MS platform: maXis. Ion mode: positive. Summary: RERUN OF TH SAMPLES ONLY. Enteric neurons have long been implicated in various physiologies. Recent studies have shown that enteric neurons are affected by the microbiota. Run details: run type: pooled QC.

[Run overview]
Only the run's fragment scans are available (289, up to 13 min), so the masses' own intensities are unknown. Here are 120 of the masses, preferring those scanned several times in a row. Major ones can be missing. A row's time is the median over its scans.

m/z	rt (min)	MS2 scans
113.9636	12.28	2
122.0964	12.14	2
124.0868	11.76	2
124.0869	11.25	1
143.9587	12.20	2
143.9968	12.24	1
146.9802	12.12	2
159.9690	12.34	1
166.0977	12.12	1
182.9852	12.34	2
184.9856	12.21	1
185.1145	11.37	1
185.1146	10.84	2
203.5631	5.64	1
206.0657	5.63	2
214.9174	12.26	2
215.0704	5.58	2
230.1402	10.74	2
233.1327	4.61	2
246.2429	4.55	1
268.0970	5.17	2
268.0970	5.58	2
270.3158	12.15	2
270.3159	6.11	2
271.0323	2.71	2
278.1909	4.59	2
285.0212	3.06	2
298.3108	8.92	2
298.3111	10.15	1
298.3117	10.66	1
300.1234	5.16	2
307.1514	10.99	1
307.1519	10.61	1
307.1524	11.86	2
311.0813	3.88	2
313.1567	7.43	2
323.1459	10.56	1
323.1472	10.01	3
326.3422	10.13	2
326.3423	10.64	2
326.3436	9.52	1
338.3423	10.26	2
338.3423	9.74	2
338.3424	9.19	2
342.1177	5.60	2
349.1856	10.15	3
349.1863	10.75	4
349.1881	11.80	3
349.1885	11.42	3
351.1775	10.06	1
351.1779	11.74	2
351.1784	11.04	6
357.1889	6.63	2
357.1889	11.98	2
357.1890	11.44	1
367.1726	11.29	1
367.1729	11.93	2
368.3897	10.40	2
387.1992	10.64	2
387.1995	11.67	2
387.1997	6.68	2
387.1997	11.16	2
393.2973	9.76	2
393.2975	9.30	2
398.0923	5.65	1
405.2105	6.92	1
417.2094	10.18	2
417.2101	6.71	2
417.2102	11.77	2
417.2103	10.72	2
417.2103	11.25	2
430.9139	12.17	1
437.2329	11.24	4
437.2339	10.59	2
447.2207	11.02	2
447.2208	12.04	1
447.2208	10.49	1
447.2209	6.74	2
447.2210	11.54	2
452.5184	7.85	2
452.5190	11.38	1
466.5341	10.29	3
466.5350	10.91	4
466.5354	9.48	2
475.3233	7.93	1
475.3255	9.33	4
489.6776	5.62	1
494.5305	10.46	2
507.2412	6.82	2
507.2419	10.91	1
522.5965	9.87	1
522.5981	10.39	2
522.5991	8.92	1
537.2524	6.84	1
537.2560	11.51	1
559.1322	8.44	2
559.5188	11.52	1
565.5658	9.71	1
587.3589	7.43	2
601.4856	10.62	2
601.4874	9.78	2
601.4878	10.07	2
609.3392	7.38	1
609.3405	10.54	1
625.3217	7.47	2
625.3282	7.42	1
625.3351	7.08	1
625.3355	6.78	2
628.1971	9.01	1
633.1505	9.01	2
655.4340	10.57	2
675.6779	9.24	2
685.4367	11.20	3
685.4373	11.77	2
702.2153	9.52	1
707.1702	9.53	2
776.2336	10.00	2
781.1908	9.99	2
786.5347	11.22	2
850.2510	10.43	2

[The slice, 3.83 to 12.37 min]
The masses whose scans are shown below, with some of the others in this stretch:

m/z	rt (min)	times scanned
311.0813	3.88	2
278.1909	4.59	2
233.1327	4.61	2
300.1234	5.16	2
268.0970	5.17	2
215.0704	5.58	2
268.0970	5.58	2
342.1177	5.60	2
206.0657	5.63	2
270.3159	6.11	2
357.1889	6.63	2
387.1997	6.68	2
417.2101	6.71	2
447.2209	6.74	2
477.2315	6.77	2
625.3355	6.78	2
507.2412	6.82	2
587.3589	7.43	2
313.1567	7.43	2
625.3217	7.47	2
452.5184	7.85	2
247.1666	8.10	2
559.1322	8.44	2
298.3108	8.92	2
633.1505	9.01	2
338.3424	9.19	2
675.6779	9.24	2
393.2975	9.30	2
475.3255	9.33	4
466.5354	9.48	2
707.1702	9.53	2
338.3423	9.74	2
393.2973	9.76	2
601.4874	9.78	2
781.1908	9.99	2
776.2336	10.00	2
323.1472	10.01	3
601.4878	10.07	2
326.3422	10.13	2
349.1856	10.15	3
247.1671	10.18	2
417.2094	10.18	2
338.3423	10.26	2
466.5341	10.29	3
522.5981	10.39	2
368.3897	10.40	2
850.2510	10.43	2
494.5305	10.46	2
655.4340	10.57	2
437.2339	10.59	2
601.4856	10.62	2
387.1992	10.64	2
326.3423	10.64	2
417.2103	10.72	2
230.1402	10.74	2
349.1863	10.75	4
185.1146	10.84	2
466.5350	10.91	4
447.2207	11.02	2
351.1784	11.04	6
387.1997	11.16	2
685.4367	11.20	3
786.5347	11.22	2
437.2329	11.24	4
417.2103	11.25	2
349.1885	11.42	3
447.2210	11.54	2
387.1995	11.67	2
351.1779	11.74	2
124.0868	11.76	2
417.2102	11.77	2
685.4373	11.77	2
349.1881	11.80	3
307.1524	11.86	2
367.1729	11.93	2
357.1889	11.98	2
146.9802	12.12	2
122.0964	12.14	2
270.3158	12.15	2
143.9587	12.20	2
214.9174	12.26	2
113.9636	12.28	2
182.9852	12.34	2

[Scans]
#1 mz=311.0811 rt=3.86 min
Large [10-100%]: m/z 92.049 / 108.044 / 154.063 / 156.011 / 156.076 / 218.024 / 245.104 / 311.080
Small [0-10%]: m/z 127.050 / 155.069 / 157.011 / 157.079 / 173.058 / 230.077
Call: Likely Sulfadimethoxine, COc1cc(NS(=O)(=O)c2ccc(N)cc2)nc(OC)n1 (C12H14N4O4S, [M+H]+).
Chance of each structure for C12H14N4O4S [M+H]+: Sulfadimethoxine, COc1cc(NS(=O)(=O)c2ccc(N)cc2)nc(OC)n1: 0.79 | sulphamoprine, COc1cc(OC)nc(NS(=O)(=O)c2ccc(N)cc2)n1: 0.09 | Sulfadoxine, COc1ncnc(NS(=O)(=O)c2ccc(N)cc2)c1OC: 0.05 | none of these: 0.07
Assigned peaks: 92.049 C6H6N+ | 108.044 C6H6NO+ | 127.050 C5H7N2O2+ | 154.063 C8H10O3+• | 156.011 C6H6NO2S+ | 156.076 C6H10N3O2+ | 218.024 C6H8N3O4S+ | 245.104 C12H13N4O2+ | 311.080 C12H15N4O4S+ precursor

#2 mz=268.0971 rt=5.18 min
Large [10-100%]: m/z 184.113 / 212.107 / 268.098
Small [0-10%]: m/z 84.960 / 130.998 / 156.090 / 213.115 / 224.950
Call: Ion formula C16H14NO3+; adduct and structure open. A better scan would help confirm this.
Assigned peaks: 184.113 C13H14N+ | 212.107 C14H14NO+ | 268.098 C16H14NO3+ precursor

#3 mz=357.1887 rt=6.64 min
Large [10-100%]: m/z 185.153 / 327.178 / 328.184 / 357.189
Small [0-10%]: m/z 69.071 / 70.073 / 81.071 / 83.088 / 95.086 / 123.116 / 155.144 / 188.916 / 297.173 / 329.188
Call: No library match. Tentative formulas, best first: C22H29O2S+ 0.45. Neutral losses: CH2O to 327.178.

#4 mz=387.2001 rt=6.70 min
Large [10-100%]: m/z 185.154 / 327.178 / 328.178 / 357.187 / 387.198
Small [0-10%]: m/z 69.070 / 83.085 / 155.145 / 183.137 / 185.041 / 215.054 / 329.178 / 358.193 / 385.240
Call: Best ion formula, uncertain: C17H32NaO8+.
Assigned peaks: 83.085 C6H11+ | 185.154 C11H21O2+ | 327.178 C15H28NaO6+ | 357.187 C16H30NaO7+ | 387.198 C17H32NaO8+ precursor

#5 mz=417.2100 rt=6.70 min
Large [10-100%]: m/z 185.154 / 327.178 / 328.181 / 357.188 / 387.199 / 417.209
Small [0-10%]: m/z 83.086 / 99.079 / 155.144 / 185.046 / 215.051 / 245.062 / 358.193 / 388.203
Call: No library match. Formula: undetermined. Neutral losses: CH2O to 387.199, C2H4O2 to 357.188.

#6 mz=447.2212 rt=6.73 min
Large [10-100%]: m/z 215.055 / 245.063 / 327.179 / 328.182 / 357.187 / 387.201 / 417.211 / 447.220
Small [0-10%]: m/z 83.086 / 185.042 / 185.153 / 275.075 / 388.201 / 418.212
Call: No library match. Formula: undetermined. Neutral losses: CH2O to 417.211. Fragments with one fitting formula: 83.086 C6H11+.

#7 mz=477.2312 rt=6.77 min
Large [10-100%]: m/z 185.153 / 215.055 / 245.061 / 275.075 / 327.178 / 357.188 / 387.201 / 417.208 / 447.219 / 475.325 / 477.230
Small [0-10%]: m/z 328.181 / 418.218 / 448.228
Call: Best ion formula, uncertain: C20H38NaO11+.
Assigned peaks: 185.153 C11H21O2+ | 215.055 C9H11O6+ | 327.178 C15H28NaO6+ | 357.188 C16H30NaO7+ | 387.201 C19H31O8+ | 417.208 C18H34NaO9+ | 447.219 C19H36NaO10+ | 477.230 C20H38NaO11+ precursor

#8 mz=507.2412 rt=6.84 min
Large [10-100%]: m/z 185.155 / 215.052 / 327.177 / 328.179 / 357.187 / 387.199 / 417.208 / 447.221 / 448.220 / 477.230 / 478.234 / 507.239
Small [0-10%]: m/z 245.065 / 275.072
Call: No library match. Formula: undetermined. Neutral losses: CH2O to 477.230, C2H4O2 to 447.221, C6H12O6 to 327.177.

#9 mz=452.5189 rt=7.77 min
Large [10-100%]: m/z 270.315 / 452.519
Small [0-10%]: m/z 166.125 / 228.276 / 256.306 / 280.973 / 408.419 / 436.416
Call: Best ion formula, uncertain: C31H66N+.

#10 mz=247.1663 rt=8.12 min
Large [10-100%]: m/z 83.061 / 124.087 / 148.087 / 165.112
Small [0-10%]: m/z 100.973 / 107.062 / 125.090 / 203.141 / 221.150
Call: Best ion formula, uncertain: C12H19N6+.
Assigned peaks: 83.061 C4H7N2+ | 124.087 C6H10N3+ | 148.087 C8H10N3+ | 165.112 C8H13N4+ | 221.150 C10H17N6+

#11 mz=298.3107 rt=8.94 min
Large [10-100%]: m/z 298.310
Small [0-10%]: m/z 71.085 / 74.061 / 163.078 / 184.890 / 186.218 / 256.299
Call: Ion C19H40NO+, likely [M+H]+ of C19H39NO; structure open. A better scan would help confirm this.
Assigned peaks: 71.085 C5H11+ | 74.061 C3H8NO+ | 256.299 C17H38N+ | 298.310 C19H40NO+ precursor

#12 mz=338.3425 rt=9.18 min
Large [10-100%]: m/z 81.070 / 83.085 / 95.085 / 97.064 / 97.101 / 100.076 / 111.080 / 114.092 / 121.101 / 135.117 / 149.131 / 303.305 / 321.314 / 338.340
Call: Ion C22H44NO+, likely [M+H]+ of C22H43NO; structure open. Likely class: Fatty Acyls.
Assigned peaks: 81.070 C6H9+ | 83.085 C6H11+ | 95.085 C7H11+ | 97.064 C6H9O+ | 97.101 C7H13+ | 100.076 C5H10NO+ | 111.080 C7H11O+ | 114.092 C6H12NO+ | 121.101 C9H13+ | 135.117 C10H15+ | 149.131 C11H17+ | 303.305 C22H39+ | 321.314 C22H41O+ | 338.340 C22H44NO+ precursor

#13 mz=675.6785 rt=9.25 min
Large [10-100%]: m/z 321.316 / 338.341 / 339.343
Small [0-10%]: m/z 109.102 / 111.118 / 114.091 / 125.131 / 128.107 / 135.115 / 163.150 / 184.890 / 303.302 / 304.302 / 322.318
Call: Appears at about the same time as scan 12, and the two masses fit one molecule, C22H43NO, as [M+H]+ there and [2M+H]+ here. That would make the ion C44H87N2O2+.
Assigned peaks: 109.102 C8H13+ | 114.091 C6H12NO+ | 128.107 C7H14NO+ | 321.316 C22H41O+ | 338.341 C22H44NO+

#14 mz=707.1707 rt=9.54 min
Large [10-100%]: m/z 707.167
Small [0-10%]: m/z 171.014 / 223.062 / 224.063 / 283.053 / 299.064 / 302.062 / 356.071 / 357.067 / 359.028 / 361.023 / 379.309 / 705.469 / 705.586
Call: Likely siloxane background ion. A better scan would help confirm this.

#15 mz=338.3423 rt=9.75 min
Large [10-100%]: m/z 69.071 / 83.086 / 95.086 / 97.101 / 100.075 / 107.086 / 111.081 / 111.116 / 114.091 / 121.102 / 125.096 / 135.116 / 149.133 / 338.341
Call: Ion C22H44NO+, likely [M+H]+ of C22H43NO; structure open. Likely class: Fatty Acyls.
Assigned peaks: 69.071 C5H9+ | 83.086 C6H11+ | 95.086 C7H11+ | 97.101 C7H13+ | 100.075 C5H10NO+ | 107.086 C8H11+ | 111.081 C7H11O+ | 111.116 C8H15+ | 114.091 C6H12NO+ | 121.102 C9H13+ | 125.096 C8H13O+ | 135.116 C10H15+ | 149.133 C11H17+ | 338.341 C22H44NO+ precursor

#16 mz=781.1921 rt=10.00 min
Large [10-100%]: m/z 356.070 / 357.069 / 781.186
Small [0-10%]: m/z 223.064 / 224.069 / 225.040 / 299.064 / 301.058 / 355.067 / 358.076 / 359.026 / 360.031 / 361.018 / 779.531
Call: Likely siloxane background ion. A better scan would help confirm this.

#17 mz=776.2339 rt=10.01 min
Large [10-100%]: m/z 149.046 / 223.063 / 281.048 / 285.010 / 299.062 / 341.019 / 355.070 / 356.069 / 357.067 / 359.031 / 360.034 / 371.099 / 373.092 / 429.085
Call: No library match. Formula: undetermined. Fragments with one fitting formula: 149.046 C6H5N4O+.

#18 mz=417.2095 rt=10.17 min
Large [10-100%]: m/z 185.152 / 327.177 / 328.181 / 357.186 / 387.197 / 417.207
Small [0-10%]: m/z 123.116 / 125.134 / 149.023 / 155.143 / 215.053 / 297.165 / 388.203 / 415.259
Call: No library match. Formula: undetermined. Neutral losses: CH2O to 387.197, C2H4O2 to 357.186. Fragments with one fitting formula: 155.143 C10H19O+, 123.116 C9H15+.

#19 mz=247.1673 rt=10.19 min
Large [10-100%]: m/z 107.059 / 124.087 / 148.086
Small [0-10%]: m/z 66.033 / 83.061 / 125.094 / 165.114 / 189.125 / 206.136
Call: Best ion formula, uncertain: C12H19N6+.
Assigned peaks: 66.033 C4H4N+ | 107.059 C6H7N2+ | 124.087 C6H10N3+ | 148.086 C8H10N3+ | 165.114 C8H13N4+

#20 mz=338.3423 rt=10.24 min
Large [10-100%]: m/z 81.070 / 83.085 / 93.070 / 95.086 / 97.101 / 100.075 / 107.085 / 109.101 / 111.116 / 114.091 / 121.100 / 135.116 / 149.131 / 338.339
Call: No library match. Formula: undetermined. Fragments with one fitting formula: 135.116 C10H15+, 114.091 C6H12NO+, 109.101 C8H13+, 107.085 C8H11+, 97.101 C7H13+, 95.086 C7H11+, 93.070 C7H9+, 81.070 C6H9+.

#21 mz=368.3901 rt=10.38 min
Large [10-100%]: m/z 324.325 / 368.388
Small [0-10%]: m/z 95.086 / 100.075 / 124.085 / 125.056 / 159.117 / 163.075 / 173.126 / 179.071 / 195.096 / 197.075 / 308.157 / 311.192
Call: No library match. Tentative formulas, best first: C24H50NO+ 0.17. Fragments with one fitting formula: 159.117 C12H15+, 100.075 C5H10NO+.

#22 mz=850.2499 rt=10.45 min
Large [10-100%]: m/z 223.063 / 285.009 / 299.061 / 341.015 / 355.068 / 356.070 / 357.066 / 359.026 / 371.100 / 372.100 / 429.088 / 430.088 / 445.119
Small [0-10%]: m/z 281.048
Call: Likely siloxane background ion.

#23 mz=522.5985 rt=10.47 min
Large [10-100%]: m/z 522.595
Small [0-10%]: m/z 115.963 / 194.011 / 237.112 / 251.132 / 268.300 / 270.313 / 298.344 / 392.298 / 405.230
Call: Best ion formula, uncertain: C36H76N+.

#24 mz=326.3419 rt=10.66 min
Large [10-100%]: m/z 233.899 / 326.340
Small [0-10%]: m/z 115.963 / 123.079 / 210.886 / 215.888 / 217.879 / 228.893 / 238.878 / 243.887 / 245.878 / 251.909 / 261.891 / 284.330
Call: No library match. Formula: undetermined. Neutral losses: C2H2O to 284.330.

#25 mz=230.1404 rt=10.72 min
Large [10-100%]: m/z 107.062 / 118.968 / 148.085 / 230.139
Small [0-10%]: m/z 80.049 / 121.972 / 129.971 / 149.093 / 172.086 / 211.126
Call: Best ion formula, uncertain: C12H16N5+. This ion alone may not settle the call. Some main peaks are unassigned, so the spectrum may be mixed.

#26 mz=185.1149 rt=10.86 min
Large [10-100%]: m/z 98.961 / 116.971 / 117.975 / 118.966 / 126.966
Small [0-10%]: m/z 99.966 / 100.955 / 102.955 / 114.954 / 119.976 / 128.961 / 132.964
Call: Likely inorganic or metal-containing ion.

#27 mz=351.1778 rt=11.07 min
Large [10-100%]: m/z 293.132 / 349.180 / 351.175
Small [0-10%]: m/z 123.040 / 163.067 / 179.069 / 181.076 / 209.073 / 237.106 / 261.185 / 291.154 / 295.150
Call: Best ion formula, uncertain: C17H28NaO6+. This spectrum alone may not be enough to confirm it. Some main peaks are unassigned, so the spectrum may be mixed.

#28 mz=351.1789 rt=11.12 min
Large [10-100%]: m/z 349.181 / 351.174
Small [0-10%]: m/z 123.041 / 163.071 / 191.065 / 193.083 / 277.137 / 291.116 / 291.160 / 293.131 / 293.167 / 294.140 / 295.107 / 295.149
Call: Best ion formula, uncertain: C17H28NaO6+. This spectrum alone may not be enough to confirm it. Some main peaks are unassigned, so the spectrum may be mixed.

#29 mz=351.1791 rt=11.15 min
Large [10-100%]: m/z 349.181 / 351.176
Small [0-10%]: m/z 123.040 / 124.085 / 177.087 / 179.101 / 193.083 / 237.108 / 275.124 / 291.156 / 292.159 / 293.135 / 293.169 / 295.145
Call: Best ion formula, uncertain: C17H28NaO6+. This spectrum alone may not be enough to confirm it. Some main peaks are unassigned, so the spectrum may be mixed.

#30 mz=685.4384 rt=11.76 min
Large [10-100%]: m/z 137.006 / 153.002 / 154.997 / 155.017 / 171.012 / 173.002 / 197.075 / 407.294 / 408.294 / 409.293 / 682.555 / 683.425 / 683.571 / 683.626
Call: Likely siloxane background ion. A better scan would help confirm this.

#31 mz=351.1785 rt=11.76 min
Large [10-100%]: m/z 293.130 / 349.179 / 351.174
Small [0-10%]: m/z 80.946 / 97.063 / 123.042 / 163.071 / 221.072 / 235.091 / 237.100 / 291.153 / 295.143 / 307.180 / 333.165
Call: Best ion formula, uncertain: C17H28NaO6+. This spectrum alone may not be enough to confirm it. Some main peaks are unassigned, so the spectrum may be mixed.

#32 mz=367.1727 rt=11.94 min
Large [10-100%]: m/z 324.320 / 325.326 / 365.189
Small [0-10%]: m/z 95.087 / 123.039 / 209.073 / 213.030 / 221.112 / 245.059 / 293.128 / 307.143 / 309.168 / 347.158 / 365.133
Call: Best ion formula, uncertain: C17H28NaO7+. This spectrum alone may not be enough to confirm it. Some main peaks are unassigned, so the spectrum may be mixed.

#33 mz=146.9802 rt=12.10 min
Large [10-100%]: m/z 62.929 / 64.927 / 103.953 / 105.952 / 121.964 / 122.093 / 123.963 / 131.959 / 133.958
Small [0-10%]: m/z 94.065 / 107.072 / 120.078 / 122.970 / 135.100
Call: Likely inorganic or metal-containing ion.

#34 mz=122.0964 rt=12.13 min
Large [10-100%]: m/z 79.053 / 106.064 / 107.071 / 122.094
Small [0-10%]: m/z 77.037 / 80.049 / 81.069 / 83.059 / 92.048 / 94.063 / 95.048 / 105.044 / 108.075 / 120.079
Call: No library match. Formula: undetermined. Neutral losses: C2H7N to 77.037.

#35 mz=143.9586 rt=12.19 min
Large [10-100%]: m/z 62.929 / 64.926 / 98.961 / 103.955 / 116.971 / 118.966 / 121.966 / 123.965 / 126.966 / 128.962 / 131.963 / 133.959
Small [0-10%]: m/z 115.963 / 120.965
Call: Likely inorganic or metal-containing ion.

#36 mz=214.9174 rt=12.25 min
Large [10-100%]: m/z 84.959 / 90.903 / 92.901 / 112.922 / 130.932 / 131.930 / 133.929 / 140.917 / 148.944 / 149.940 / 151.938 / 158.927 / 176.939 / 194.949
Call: Likely inorganic or metal-containing ion.

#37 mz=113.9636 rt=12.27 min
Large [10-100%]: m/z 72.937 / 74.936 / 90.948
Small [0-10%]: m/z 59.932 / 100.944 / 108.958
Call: Likely inorganic or metal-containing ion.

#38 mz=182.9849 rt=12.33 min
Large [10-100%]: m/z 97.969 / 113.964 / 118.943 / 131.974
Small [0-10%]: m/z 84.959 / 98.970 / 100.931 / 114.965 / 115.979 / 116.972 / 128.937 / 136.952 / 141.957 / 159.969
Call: Likely inorganic or metal-containing ion.

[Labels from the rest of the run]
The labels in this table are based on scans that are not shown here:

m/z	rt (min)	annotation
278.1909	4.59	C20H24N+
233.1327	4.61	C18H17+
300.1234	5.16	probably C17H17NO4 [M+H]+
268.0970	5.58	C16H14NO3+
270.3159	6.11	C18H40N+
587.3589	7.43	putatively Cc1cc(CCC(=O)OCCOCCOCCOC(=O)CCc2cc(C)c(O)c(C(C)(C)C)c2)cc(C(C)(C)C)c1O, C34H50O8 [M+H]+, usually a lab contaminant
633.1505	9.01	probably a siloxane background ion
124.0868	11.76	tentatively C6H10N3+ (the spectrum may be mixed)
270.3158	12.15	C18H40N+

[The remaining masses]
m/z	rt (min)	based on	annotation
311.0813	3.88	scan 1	likely Sulfadimethoxine, C12H14N4O4S [M+H]+, often an added standard
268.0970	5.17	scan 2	probably C16H14NO3+
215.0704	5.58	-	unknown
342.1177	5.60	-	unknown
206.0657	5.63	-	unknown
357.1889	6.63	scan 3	unknown
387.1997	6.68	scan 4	tentatively C17H32NaO8+
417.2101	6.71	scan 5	unknown
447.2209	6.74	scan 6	unknown
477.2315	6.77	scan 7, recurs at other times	tentatively C20H38NaO11+ (perhaps background, or a peak's tail)
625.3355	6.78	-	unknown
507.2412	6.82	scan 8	unknown
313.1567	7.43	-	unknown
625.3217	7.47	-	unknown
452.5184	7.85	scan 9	tentatively C31H66N+
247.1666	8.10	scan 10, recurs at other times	tentatively C12H19N6+ (perhaps background, or a peak's tail)
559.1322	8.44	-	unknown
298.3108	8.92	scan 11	probably C19H39NO [M+H]+
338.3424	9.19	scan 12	probably C22H43NO [M+H]+
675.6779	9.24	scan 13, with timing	probably [2M+H]+ of the molecule that gives 338.3424 (C22H43NO)
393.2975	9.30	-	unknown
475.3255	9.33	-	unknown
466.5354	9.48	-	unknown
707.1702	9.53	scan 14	probably a siloxane background ion
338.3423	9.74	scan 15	probably C22H43NO [M+H]+
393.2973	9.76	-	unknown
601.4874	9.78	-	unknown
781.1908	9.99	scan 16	probably a siloxane background ion
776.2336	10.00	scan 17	unknown
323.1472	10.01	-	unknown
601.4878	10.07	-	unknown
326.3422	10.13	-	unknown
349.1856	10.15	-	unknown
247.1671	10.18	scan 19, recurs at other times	tentatively C12H19N6+ (perhaps background, or a peak's tail)
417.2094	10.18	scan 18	unknown
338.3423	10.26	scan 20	unknown
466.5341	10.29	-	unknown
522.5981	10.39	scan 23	tentatively C36H76N+
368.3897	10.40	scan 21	unknown
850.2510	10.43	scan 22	probably a siloxane background ion
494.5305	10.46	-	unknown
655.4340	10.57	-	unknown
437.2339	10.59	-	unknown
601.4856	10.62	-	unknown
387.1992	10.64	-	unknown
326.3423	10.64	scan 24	unknown
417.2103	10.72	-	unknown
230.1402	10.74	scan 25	tentatively C12H16N5+ (the spectrum may be mixed)
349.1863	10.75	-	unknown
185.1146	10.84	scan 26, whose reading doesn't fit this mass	unknown
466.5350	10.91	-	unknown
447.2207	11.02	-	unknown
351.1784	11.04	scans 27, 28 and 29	tentatively C17H28NaO6+ (the spectrum may be mixed)
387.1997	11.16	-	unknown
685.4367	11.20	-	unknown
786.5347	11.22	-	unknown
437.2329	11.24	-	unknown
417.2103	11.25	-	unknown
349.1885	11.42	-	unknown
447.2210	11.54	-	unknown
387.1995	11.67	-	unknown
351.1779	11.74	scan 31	tentatively C17H28NaO6+ (the spectrum may be mixed)
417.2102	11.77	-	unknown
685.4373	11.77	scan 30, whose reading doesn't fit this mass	unknown
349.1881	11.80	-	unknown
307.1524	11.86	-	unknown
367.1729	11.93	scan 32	tentatively C17H28NaO7+ (the spectrum may be mixed)
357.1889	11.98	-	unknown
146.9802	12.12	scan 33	probably an inorganic or metal-containing ion
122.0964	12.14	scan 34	unknown
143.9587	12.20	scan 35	probably an inorganic or metal-containing ion
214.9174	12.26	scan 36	probably an inorganic or metal-containing ion
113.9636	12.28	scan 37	probably an inorganic or metal-containing ion
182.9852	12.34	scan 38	probably an inorganic or metal-containing ion

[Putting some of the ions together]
- At 9.19 min, 2 masses probably come from one molecule, C22H43NO: 338.3424 [M+H]+ and 675.6779 [2M+H]+.